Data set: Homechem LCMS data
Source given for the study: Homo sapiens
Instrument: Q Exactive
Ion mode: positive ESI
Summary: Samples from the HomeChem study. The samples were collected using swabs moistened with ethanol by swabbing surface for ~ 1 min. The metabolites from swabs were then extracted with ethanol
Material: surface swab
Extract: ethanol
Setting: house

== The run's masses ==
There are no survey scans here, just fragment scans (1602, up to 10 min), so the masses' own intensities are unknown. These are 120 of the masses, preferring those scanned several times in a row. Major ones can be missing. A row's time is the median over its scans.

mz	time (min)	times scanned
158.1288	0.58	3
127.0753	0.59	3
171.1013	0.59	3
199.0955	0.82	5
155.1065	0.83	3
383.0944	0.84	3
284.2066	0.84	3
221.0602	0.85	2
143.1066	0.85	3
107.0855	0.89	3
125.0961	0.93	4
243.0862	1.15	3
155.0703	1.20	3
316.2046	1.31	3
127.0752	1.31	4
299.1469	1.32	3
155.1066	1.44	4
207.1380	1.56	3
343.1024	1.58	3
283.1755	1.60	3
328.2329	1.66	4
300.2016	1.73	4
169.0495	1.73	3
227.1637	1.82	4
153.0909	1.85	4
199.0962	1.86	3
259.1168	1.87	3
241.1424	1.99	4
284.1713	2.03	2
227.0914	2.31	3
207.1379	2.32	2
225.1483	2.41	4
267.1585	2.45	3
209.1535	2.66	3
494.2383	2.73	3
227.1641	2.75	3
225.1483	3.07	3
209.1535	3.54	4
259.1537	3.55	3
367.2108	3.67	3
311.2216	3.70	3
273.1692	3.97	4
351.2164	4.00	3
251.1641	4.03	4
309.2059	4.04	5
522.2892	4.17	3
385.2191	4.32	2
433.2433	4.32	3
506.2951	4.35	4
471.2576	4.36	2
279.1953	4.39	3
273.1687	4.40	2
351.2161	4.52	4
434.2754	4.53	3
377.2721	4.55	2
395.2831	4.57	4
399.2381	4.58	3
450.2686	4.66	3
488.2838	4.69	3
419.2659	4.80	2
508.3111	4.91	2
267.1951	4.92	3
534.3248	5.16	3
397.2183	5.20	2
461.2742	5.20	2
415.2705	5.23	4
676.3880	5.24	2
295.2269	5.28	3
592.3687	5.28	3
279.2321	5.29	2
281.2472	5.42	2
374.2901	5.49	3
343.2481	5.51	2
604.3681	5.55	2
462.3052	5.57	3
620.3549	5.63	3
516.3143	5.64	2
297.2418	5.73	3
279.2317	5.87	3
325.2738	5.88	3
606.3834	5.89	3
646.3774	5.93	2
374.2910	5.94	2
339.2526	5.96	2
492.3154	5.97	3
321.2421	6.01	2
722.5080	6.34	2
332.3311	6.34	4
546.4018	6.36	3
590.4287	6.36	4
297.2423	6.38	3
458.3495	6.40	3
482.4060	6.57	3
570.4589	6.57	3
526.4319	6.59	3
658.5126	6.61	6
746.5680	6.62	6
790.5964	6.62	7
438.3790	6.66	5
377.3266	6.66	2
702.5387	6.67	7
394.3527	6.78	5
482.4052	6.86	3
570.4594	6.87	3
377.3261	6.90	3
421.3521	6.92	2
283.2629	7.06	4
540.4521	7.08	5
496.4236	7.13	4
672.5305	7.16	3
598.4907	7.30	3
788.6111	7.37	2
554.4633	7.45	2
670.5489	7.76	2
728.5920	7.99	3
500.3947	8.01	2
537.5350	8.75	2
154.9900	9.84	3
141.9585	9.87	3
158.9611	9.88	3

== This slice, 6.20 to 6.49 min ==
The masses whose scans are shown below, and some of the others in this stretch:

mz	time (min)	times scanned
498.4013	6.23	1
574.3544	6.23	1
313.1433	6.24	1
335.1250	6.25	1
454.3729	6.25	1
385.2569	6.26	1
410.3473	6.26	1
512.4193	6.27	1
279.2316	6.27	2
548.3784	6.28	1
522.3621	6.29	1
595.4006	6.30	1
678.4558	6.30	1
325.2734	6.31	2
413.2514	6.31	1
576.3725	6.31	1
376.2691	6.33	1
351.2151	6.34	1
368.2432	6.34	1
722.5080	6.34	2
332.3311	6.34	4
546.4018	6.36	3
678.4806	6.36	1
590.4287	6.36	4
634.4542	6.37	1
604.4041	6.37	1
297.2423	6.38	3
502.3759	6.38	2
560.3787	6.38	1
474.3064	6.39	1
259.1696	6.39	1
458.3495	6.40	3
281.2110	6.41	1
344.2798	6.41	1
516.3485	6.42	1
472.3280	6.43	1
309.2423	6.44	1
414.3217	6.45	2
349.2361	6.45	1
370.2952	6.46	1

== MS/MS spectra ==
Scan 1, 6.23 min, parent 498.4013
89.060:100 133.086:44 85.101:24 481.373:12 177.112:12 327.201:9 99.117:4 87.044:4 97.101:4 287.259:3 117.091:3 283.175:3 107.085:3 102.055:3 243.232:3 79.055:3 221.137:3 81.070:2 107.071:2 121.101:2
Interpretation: [M+NH4]+ of C25H52O8; a weak lead is CCCCCCCCCCCOCCOCCOCCOCCOCCOCCOCCO or something close to it. Estimated probability 0.55.
Peak formulas, by exact mass: 481.373: C25H53O8+; 327.201: C14H31O8+; 177.112: C8H17O4+; 133.086: C6H13O3+; 99.117: C7H15+; 89.060: C4H9O2+; 85.101: C6H13+

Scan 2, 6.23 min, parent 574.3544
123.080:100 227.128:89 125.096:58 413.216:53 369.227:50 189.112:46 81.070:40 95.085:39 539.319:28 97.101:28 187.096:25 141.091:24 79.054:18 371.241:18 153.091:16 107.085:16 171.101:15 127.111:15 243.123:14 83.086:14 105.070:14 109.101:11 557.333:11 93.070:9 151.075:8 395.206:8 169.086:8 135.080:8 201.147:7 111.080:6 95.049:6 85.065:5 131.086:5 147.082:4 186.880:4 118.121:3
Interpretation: Precursor loses H2O + NH3 to 539.319. Fragments with one fitting formula: 141.091 C8H13O2+, 123.080 C8H11O+, 111.080 C7H11O+, 109.101 C8H13+, 107.085 C8H11+, 105.070 C8H9+, 97.101 C7H13+, 95.085 C7H11+, 95.049 C6H7O+, 93.070 C7H9+, 85.065 C5H9O+, 83.086 C6H11+, 81.070 C6H9+, 79.054 C6H7+.

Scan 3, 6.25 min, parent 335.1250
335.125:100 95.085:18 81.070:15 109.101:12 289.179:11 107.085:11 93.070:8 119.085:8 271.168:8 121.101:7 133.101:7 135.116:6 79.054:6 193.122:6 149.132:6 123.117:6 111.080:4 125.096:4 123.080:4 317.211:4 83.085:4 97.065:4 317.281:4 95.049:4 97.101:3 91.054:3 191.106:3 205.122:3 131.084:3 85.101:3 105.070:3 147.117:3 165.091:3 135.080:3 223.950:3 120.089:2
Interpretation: Ion formula probably C19H20NaO4+. Estimated probability 0.67.
Peak formulas, by exact mass: 335.125: C19H20NaO4+ (precursor); 205.122: C13H17O2+; 193.122: C12H17O2+; 191.106: C12H15O2+; 165.091: C10H13O2+; 149.132: C11H17+; 147.117: C11H15+; 135.116: C10H15+; 133.101: C10H13+; 123.117: C9H15+; 123.080: C8H11O+; 121.101: C9H13+; 119.085: C9H11+; 111.080: C7H11O+; 109.101: C8H13+; 107.085: C8H11+; 105.070: C8H9+; 97.101: C7H13+; 97.065: C6H9O+; 95.085: C7H11+; 95.049: C6H7O+; 93.070: C7H9+; 91.054: C7H7+; 85.101: C6H13+; 83.085: C6H11+; 81.070: C6H9+; 79.054: C6H7+

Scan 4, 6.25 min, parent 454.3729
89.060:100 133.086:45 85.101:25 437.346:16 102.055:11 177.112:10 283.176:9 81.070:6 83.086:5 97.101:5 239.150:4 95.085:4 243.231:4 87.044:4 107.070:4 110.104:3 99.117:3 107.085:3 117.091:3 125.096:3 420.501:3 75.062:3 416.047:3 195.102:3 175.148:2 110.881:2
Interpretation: [M+NH4]+ of C23H48O7; a weak lead is CCCCCCCCCCCOCCOCCOCCOCCOCCOCCO or something close to it. Estimated probability 0.65. Class: Organooxygen compounds.
Peak formulas, by exact mass: 437.346: C23H49O7+; 283.176: C12H27O7+; 239.150: C10H23O6+; 177.112: C8H17O4+; 133.086: C6H13O3+; 97.101: C7H13+; 95.085: C7H11+; 89.060: C4H9O2+; 85.101: C6H13+; 83.086: C6H11+; 81.070: C6H9+

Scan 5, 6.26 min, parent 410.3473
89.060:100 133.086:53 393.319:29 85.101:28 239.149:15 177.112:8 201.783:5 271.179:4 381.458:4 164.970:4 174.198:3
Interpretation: [M+NH4]+ of C21H44O6; a weak lead is 2-[2-[2-[2-(2-undecoxyethoxy)ethoxy]ethoxy]ethoxy]ethanol, CCCCCCCCCCCOCCOCCOCCOCCOCCO or something close to it. Estimated probability 0.65. Class: Organooxygen compounds.
Peak formulas, by exact mass: 393.319: C21H45O6+; 239.149: C10H23O6+; 85.101: C6H13+

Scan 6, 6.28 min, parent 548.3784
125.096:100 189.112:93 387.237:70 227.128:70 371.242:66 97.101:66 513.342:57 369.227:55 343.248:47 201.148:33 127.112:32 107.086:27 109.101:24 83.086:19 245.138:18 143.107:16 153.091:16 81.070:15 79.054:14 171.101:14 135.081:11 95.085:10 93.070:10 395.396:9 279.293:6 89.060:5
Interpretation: Ion formula probably C28H54NO9+.
Peak formulas, by exact mass: 513.342: C28H49O8+; 387.237: C20H35O7+; 371.242: C20H35O6+; 343.248: C19H35O5+; 245.138: C12H21O5+; 227.128: C12H19O4+; 201.148: C11H21O3+; 189.112: C9H17O4+; 171.101: C9H15O3+; 153.091: C9H13O2+; 143.107: C8H15O2+; 127.112: C8H15O+; 109.101: C8H13+; 107.086: C8H11+; 97.101: C7H13+; 95.085: C7H11+; 93.070: C7H9+; 89.060: C4H9O2+; 83.086: C6H11+; 81.070: C6H9+; 79.054: C6H7+

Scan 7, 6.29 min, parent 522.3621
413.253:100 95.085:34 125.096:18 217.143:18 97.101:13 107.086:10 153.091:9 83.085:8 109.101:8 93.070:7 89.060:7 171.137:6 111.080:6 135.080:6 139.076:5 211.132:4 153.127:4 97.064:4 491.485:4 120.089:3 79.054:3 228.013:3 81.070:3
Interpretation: Ion formula probably C24H53NNaO9+. This ion alone may not settle the call. Much of the strong signal is not assigned to this ion.

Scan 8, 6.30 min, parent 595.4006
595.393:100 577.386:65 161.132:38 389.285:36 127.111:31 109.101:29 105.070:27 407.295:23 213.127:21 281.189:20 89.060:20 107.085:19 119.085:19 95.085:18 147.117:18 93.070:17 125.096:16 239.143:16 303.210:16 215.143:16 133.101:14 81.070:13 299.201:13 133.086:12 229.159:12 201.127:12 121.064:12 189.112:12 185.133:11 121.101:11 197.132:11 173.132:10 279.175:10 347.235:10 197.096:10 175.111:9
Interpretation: Fragments with one fitting formula: 173.132 C13H17+, 161.132 C12H17+, 147.117 C11H15+, 133.101 C10H13+, 121.101 C9H13+, 119.085 C9H11+, 109.101 C8H13+, 107.085 C8H11+, 105.070 C8H9+, 95.085 C7H11+, 93.070 C7H9+, 89.060 C4H9O2+, 81.070 C6H9+.

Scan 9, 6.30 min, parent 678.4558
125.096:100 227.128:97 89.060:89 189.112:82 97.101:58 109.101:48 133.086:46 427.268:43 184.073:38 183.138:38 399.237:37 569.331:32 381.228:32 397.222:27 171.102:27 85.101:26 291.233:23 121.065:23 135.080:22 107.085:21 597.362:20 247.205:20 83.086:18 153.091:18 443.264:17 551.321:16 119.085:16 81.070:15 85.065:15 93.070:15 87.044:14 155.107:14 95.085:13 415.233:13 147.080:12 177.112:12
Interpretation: Ranked ion formulas (unconfirmed): C38H64NO9+, score 0.50. If C38H64NO9+: fragment formulas: 551.321 C30H47O9+, 443.264 C23H39O8+, 427.268 C23H39O7+, 415.233 C21H35O8+, 399.237 C21H35O7+, 397.222 C21H33O7+, 381.228 C21H33O6+, 291.233 C19H31O2+, 247.205 C17H27O+, 227.128 C12H19O4+, 189.112 C9H17O4+, 183.138 C11H19O2+, 171.102 C9H15O3+, 155.107 C9H15O2+, 153.091 C9H13O2+, 147.080 C10H11O+, 121.065 C8H9O+, 119.085 C9H11+, 109.101 C8H13+, 107.085 C8H11+, 97.101 C7H13+, 95.085 C7H11+, 93.070 C7H9+, 87.044 C4H7O2+, 85.101 C6H13+, 85.065 C5H9O+, 83.086 C6H11+, 81.070 C6H9+.

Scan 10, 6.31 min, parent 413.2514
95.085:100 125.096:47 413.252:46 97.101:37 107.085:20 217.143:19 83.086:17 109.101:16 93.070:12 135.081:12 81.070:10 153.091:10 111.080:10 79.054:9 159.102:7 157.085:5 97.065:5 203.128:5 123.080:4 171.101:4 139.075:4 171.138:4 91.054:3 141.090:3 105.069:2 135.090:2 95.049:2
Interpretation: Ranked ion formulas (unconfirmed): C22H37O7+, score 0.32. Fragments with one fitting formula: 159.102 C8H15O3+, 111.080 C7H11O+, 109.101 C8H13+, 107.085 C8H11+, 97.101 C7H13+, 95.085 C7H11+, 93.070 C7H9+, 83.086 C6H11+, 81.070 C6H9+, 79.054 C6H7+.

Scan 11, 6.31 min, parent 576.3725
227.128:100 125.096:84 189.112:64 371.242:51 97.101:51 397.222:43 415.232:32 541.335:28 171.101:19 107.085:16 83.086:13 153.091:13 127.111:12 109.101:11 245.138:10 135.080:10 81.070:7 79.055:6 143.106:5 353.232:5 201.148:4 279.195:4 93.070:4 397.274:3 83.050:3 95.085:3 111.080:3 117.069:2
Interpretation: Ion formula probably C29H54NO10+.
Peak formulas, by exact mass: 541.335: C29H49O9+; 415.232: C21H35O8+; 371.242: C20H35O6+; 353.232: C20H33O5+; 279.195: C17H27O3+; 245.138: C12H21O5+; 227.128: C12H19O4+; 201.148: C11H21O3+; 189.112: C9H17O4+; 171.101: C9H15O3+; 153.091: C9H13O2+; 143.106: C8H15O2+; 127.111: C8H15O+; 109.101: C8H13+; 107.085: C8H11+; 97.101: C7H13+; 83.086: C6H11+; 81.070: C6H9+; 79.055: C6H7+

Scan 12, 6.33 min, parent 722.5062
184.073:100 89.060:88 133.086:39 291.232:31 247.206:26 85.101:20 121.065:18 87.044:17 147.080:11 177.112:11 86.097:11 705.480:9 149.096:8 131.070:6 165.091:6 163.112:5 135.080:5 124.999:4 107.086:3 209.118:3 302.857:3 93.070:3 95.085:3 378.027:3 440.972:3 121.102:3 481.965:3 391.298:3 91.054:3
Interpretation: Fragments with one fitting formula: 165.091 C10H13O2+, 149.096 C10H13O+, 133.086 C6H13O3+, 131.070 C6H11O3+, 121.065 C8H9O+, 89.060 C4H9O2+, 87.044 C4H7O2+, 86.097 C5H12N+, 85.101 C6H13+.

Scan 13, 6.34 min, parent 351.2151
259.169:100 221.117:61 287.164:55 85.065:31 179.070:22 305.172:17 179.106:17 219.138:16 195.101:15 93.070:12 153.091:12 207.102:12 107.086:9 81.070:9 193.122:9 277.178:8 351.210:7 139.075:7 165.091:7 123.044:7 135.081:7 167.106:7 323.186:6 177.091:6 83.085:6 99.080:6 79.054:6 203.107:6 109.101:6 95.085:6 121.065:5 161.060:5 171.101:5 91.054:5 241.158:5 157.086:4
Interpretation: Ion formula probably C20H31O5+. This scan alone may not settle the call. Estimated probability 0.87.
Peak formulas, by exact mass: 323.186: C18H27O5+; 287.164: C18H23O3+; 277.178: C17H25O3+; 259.169: C17H23O2+; 241.158: C17H21O+; 221.117: C13H17O3+; 219.138: C14H19O2+; 207.102: C12H15O3+; 203.107: C13H15O2+; 195.101: C11H15O3+; 193.122: C12H17O2+; 179.106: C11H15O2+; 179.070: C10H11O3+; 177.091: C11H13O2+; 171.101: C9H15O3+; 167.106: C10H15O2+; 165.091: C10H13O2+; 161.060: C10H9O2+; 157.086: C8H13O3+; 153.091: C9H13O2+; 139.075: C8H11O2+; 123.044: C7H7O2+; 121.065: C8H9O+; 109.101: C8H13+; 107.086: C8H11+; 99.080: C6H11O+; 95.085: C7H11+; 93.070: C7H9+; 91.054: C7H7+; 85.065: C5H9O+; 83.085: C6H11+; 81.070: C6H9+; 79.054: C6H7+

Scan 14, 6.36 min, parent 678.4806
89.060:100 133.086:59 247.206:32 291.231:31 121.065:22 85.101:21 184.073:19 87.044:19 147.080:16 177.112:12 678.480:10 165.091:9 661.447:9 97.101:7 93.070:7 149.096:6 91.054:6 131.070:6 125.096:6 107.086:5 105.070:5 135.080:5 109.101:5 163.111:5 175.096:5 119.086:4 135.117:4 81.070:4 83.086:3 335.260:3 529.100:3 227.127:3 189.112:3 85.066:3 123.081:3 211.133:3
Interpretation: [M+NH4]+ of C35H64O11; a weak lead is CCCCCCCCCc1ccc(OCCOCCOCCOCCOCCOCCOCCOCCOCCOCCO)cc1 or something close to it. Estimated probability 0.52.
Peak formulas, by exact mass: 678.480: C35H68NO11+ (precursor); 291.231: C19H31O2+; 247.206: C17H27O+; 177.112: C8H17O4+; 175.096: C8H15O4+; 165.091: C10H13O2+; 163.111: C11H15O+; 149.096: C10H13O+; 147.080: C10H11O+; 135.117: C10H15+; 133.086: C6H13O3+; 131.070: C6H11O3+; 121.065: C8H9O+; 119.086: C9H11+; 109.101: C8H13+; 107.086: C8H11+; 105.070: C8H9+; 97.101: C7H13+; 93.070: C7H9+; 91.054: C7H7+; 89.060: C4H9O2+; 87.044: C4H7O2+; 85.101: C6H13+
Structure candidates for C35H64O11 [M+NH4]+, most likely first: CCCCCCCCCc1ccc(OCCOCCOCCOCCOCCOCCOCCOCCOCCOCCO)cc1 (17%); CCCCCCC(C)(C)c1ccc(OCCOCCOCCOCCOCCOCCOCCOCCOCCOCCO)cc1 (14%); CC(C)CC(C)CC(C)c1ccc(OCCOCCOCCOCCOCCOCCOCCOCCOCCOCCO)cc1 (6%); something else (63%)

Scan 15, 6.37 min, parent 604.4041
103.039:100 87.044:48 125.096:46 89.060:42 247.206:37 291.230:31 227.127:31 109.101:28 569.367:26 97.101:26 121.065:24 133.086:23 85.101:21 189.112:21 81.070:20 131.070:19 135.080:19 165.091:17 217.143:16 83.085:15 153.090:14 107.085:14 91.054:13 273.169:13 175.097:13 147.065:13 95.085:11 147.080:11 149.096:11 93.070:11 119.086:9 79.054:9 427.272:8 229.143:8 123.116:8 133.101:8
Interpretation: [M+NH4]+ of C31H54O10; a weak lead is CCCCCCCCCc1ccc(OCCOCCOCCOCCOCCOCCOCCOCC(=O)O)cc1 or something close to it. Estimated probability 0.51.
Peak formulas, by exact mass: 569.367: C31H53O9+; 291.230: C19H31O2+; 273.169: C14H25O5+; 247.206: C17H27O+; 229.143: C12H21O4+; 227.127: C12H19O4+; 217.143: C11H21O4+; 189.112: C9H17O4+; 175.097: C8H15O4+; 165.091: C10H13O2+; 153.090: C9H13O2+; 149.096: C10H13O+; 147.080: C10H11O+; 147.065: C6H11O4+; 133.101: C10H13+; 133.086: C6H13O3+; 131.070: C6H11O3+; 123.116: C9H15+; 121.065: C8H9O+; 119.086: C9H11+; 109.101: C8H13+; 107.085: C8H11+; 103.039: C4H7O3+; 97.101: C7H13+; 95.085: C7H11+; 93.070: C7H9+; 91.054: C7H7+; 89.060: C4H9O2+; 87.044: C4H7O2+; 85.101: C6H13+; 83.085: C6H11+; 81.070: C6H9+; 79.054: C6H7+
Structure candidates for C31H54O10 [M+NH4]+, most likely first: CCCCCCCCCc1ccc(OCCOCCOCCOCCOCCOCCOCCOCC(=O)O)cc1 (35%); something else (65%)

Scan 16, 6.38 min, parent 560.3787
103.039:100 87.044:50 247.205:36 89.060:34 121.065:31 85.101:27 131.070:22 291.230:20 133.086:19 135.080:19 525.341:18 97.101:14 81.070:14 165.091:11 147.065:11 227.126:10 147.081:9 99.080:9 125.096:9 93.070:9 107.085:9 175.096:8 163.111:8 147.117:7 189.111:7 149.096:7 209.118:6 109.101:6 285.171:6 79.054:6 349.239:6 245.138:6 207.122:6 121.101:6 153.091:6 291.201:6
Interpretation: [M+NH4]+ of C29H50O9; a weak lead is CCCCCCCCCc1ccc(OCCOCCOCCOCCOCCOCCOCC(=O)O)cc1 or something close to it. Estimated probability 0.52.
Peak formulas, by exact mass: 525.341: C29H49O8+; 291.230: C19H31O2+; 285.171: C15H25O5+; 247.205: C17H27O+; 245.138: C12H21O5+; 209.118: C12H17O3+; 207.122: C9H19O5+; 189.111: C9H17O4+; 175.096: C8H15O4+; 165.091: C10H13O2+; 163.111: C11H15O+; 153.091: C9H13O2+; 149.096: C10H13O+; 147.117: C11H15+; 147.081: C10H11O+; 147.065: C6H11O4+; 133.086: C6H13O3+; 131.070: C6H11O3+; 121.101: C9H13+; 121.065: C8H9O+; 109.101: C8H13+; 107.085: C8H11+; 103.039: C4H7O3+; 99.080: C6H11O+; 97.101: C7H13+; 93.070: C7H9+; 89.060: C4H9O2+; 87.044: C4H7O2+; 85.101: C6H13+; 81.070: C6H9+; 79.054: C6H7+
Structure candidates for C29H50O9 [M+NH4]+, most likely first: CCCCCCCCCc1ccc(OCCOCCOCCOCCOCCOCCOCC(=O)O)cc1 (36%); CCC(C)CCC(CC)c1ccc(OCCOCCOCCOCCOCCOCCOCC(=O)O)cc1 (8%); something else (56%)

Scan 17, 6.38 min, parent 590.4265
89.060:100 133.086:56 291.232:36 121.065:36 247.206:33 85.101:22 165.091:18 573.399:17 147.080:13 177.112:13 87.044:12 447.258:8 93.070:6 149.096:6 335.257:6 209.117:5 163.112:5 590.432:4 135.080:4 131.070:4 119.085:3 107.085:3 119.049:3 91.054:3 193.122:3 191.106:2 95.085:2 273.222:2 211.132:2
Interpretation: [M+NH4]+ of C31H56O9; a weak lead is CCCCCCCCCc1ccc(OCCOCCOCCOCCOCCOCCOCCOCCO)cc1 or something close to it. Estimated probability 0.52. Class: Phenol ethers.
Peak formulas, by exact mass: 590.432: C31H60NO9+ (precursor); 573.399: C31H57O9+; 447.258: C22H39O9+; 291.232: C19H31O2+; 247.206: C17H27O+; 209.117: C12H17O3+; 165.091: C10H13O2+; 163.112: C11H15O+; 149.096: C10H13O+; 147.080: C10H11O+; 121.065: C8H9O+; 93.070: C7H9+; 87.044: C4H7O2+; 85.101: C6H13+
Structure candidates for C31H56O9 [M+NH4]+, most likely first: CCCCCCCCCc1ccc(OCCOCCOCCOCCOCCOCCOCCOCCO)cc1 (30%); CCCCCCC(C)(C)c1ccc(OCCOCCOCCOCCOCCOCCOCCOCCO)cc1 (20%); something else (50%)

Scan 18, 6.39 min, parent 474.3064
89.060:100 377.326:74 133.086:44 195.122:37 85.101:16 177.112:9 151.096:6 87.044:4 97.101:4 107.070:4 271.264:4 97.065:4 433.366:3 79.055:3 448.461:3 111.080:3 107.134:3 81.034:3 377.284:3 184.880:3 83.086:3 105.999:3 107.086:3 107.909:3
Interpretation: [M+NH4]+ of C21H44O8S; a weak lead is CCCCCCCCCCCCCOCCOCCOCCOCCOS(=O)(=O)O or something close to it. Estimated probability 0.63. Class: Organic sulfuric acids and derivatives.
Peak formulas, by exact mass: 377.326: C21H45O5+; 195.122: C8H19O5+; 177.112: C8H17O4+; 151.096: C6H15O4+; 133.086: C6H13O3+; 107.070: C4H11O3+; 97.101: C7H13+; 89.060: C4H9O2+; 87.044: C4H7O2+; 85.101: C6H13+

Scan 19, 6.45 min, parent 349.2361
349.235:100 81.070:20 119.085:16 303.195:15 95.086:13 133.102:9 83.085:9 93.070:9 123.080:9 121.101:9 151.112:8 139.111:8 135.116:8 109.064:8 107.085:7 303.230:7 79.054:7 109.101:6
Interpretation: The ion is C21H33O4+. Estimated probability 0.95.
Peak formulas, by exact mass: 349.235: C21H33O4+ (precursor); 303.230: C20H31O2+; 303.195: C19H27O3+; 151.112: C10H15O+; 139.111: C9H15O+; 133.102: C10H13+; 123.080: C8H11O+; 121.101: C9H13+; 119.085: C9H11+; 109.101: C8H13+; 109.064: C7H9O+; 107.085: C8H11+; 95.086: C7H11+; 93.070: C7H9+; 83.085: C6H11+; 81.070: C6H9+; 79.054: C6H7+

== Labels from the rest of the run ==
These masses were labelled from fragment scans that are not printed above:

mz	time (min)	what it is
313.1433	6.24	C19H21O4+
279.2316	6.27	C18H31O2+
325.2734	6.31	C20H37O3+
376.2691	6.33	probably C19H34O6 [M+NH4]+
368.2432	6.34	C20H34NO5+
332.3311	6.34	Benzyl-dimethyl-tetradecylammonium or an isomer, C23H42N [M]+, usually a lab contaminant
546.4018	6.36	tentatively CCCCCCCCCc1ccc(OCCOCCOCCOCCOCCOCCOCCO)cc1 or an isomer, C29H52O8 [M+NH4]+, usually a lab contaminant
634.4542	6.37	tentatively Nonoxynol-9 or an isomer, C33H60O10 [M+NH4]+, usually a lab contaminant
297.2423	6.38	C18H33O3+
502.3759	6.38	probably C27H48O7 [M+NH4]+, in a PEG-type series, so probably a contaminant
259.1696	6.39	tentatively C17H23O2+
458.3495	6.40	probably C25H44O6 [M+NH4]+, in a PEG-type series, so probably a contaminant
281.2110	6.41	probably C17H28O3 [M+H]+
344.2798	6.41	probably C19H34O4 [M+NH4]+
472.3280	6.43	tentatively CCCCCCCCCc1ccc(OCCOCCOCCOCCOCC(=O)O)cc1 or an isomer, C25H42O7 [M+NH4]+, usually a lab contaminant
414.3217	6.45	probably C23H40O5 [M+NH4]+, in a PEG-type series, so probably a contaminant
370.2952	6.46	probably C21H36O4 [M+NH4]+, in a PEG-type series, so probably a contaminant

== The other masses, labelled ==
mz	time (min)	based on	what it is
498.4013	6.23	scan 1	tentatively CCCCCCCCCCCOCCOCCOCCOCCOCCOCCOCCO or an isomer, C25H52O8 [M+NH4]+, usually a lab contaminant
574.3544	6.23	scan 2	no label
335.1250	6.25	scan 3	tentatively C19H20NaO4+
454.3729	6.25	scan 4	tentatively CCCCCCCCCCCOCCOCCOCCOCCOCCOCCO or an isomer, C23H48O7 [M+NH4]+, usually a lab contaminant
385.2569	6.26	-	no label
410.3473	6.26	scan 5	tentatively 2-[2-[2-[2-(2-undecoxyethoxy)ethoxy]ethoxy]ethoxy]ethanol or an isomer, C21H44O6 [M+NH4]+, usually a lab contaminant
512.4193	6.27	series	likely an ethoxylated polymer, in a series 44.026 Da apart in neutral mass
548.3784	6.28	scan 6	tentatively C28H54NO9+
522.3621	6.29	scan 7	tentatively C24H53NNaO9+ (the spectrum may be mixed)
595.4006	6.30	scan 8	no label
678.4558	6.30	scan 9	no label
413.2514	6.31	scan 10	no label
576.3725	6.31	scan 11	tentatively C29H54NO10+
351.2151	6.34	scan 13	tentatively C20H31O5+
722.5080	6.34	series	likely an ethoxylated polymer, in a series 44.026 Da apart in neutral mass
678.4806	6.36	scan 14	tentatively CCCCCCCCCc1ccc(OCCOCCOCCOCCOCCOCCOCCOCCOCCOCCO)cc1 or an isomer, C35H64O11 [M+NH4]+, usually a lab contaminant
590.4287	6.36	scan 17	tentatively CCCCCCCCCc1ccc(OCCOCCOCCOCCOCCOCCOCCOCCO)cc1 or an isomer, C31H56O9 [M+NH4]+, usually a lab contaminant
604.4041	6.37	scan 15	tentatively CCCCCCCCCc1ccc(OCCOCCOCCOCCOCCOCCOCCOCC(=O)O)cc1 or an isomer, C31H54O10 [M+NH4]+, usually a lab contaminant
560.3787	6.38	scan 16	tentatively CCCCCCCCCc1ccc(OCCOCCOCCOCCOCCOCCOCC(=O)O)cc1 or an isomer, C29H50O9 [M+NH4]+, usually a lab contaminant
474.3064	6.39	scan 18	tentatively CCCCCCCCCCCCCOCCOCCOCCOCCOS(=O)(=O)O or an isomer, C21H44O8S [M+NH4]+, usually a lab contaminant
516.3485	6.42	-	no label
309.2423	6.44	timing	probably [M+H-H2O]+ of the molecule that gives 344.2798 (C19H34O4)
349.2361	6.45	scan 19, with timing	C21H33O4+, though it may just be [M+Na]+ of the molecule that gives 344.2798 (C19H34O4)

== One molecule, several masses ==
- At 6.41 min, 2 masses probably come from one molecule, C19H34O4: 344.2798 [M+NH4]+ and 309.2423 [M+H-H2O]+.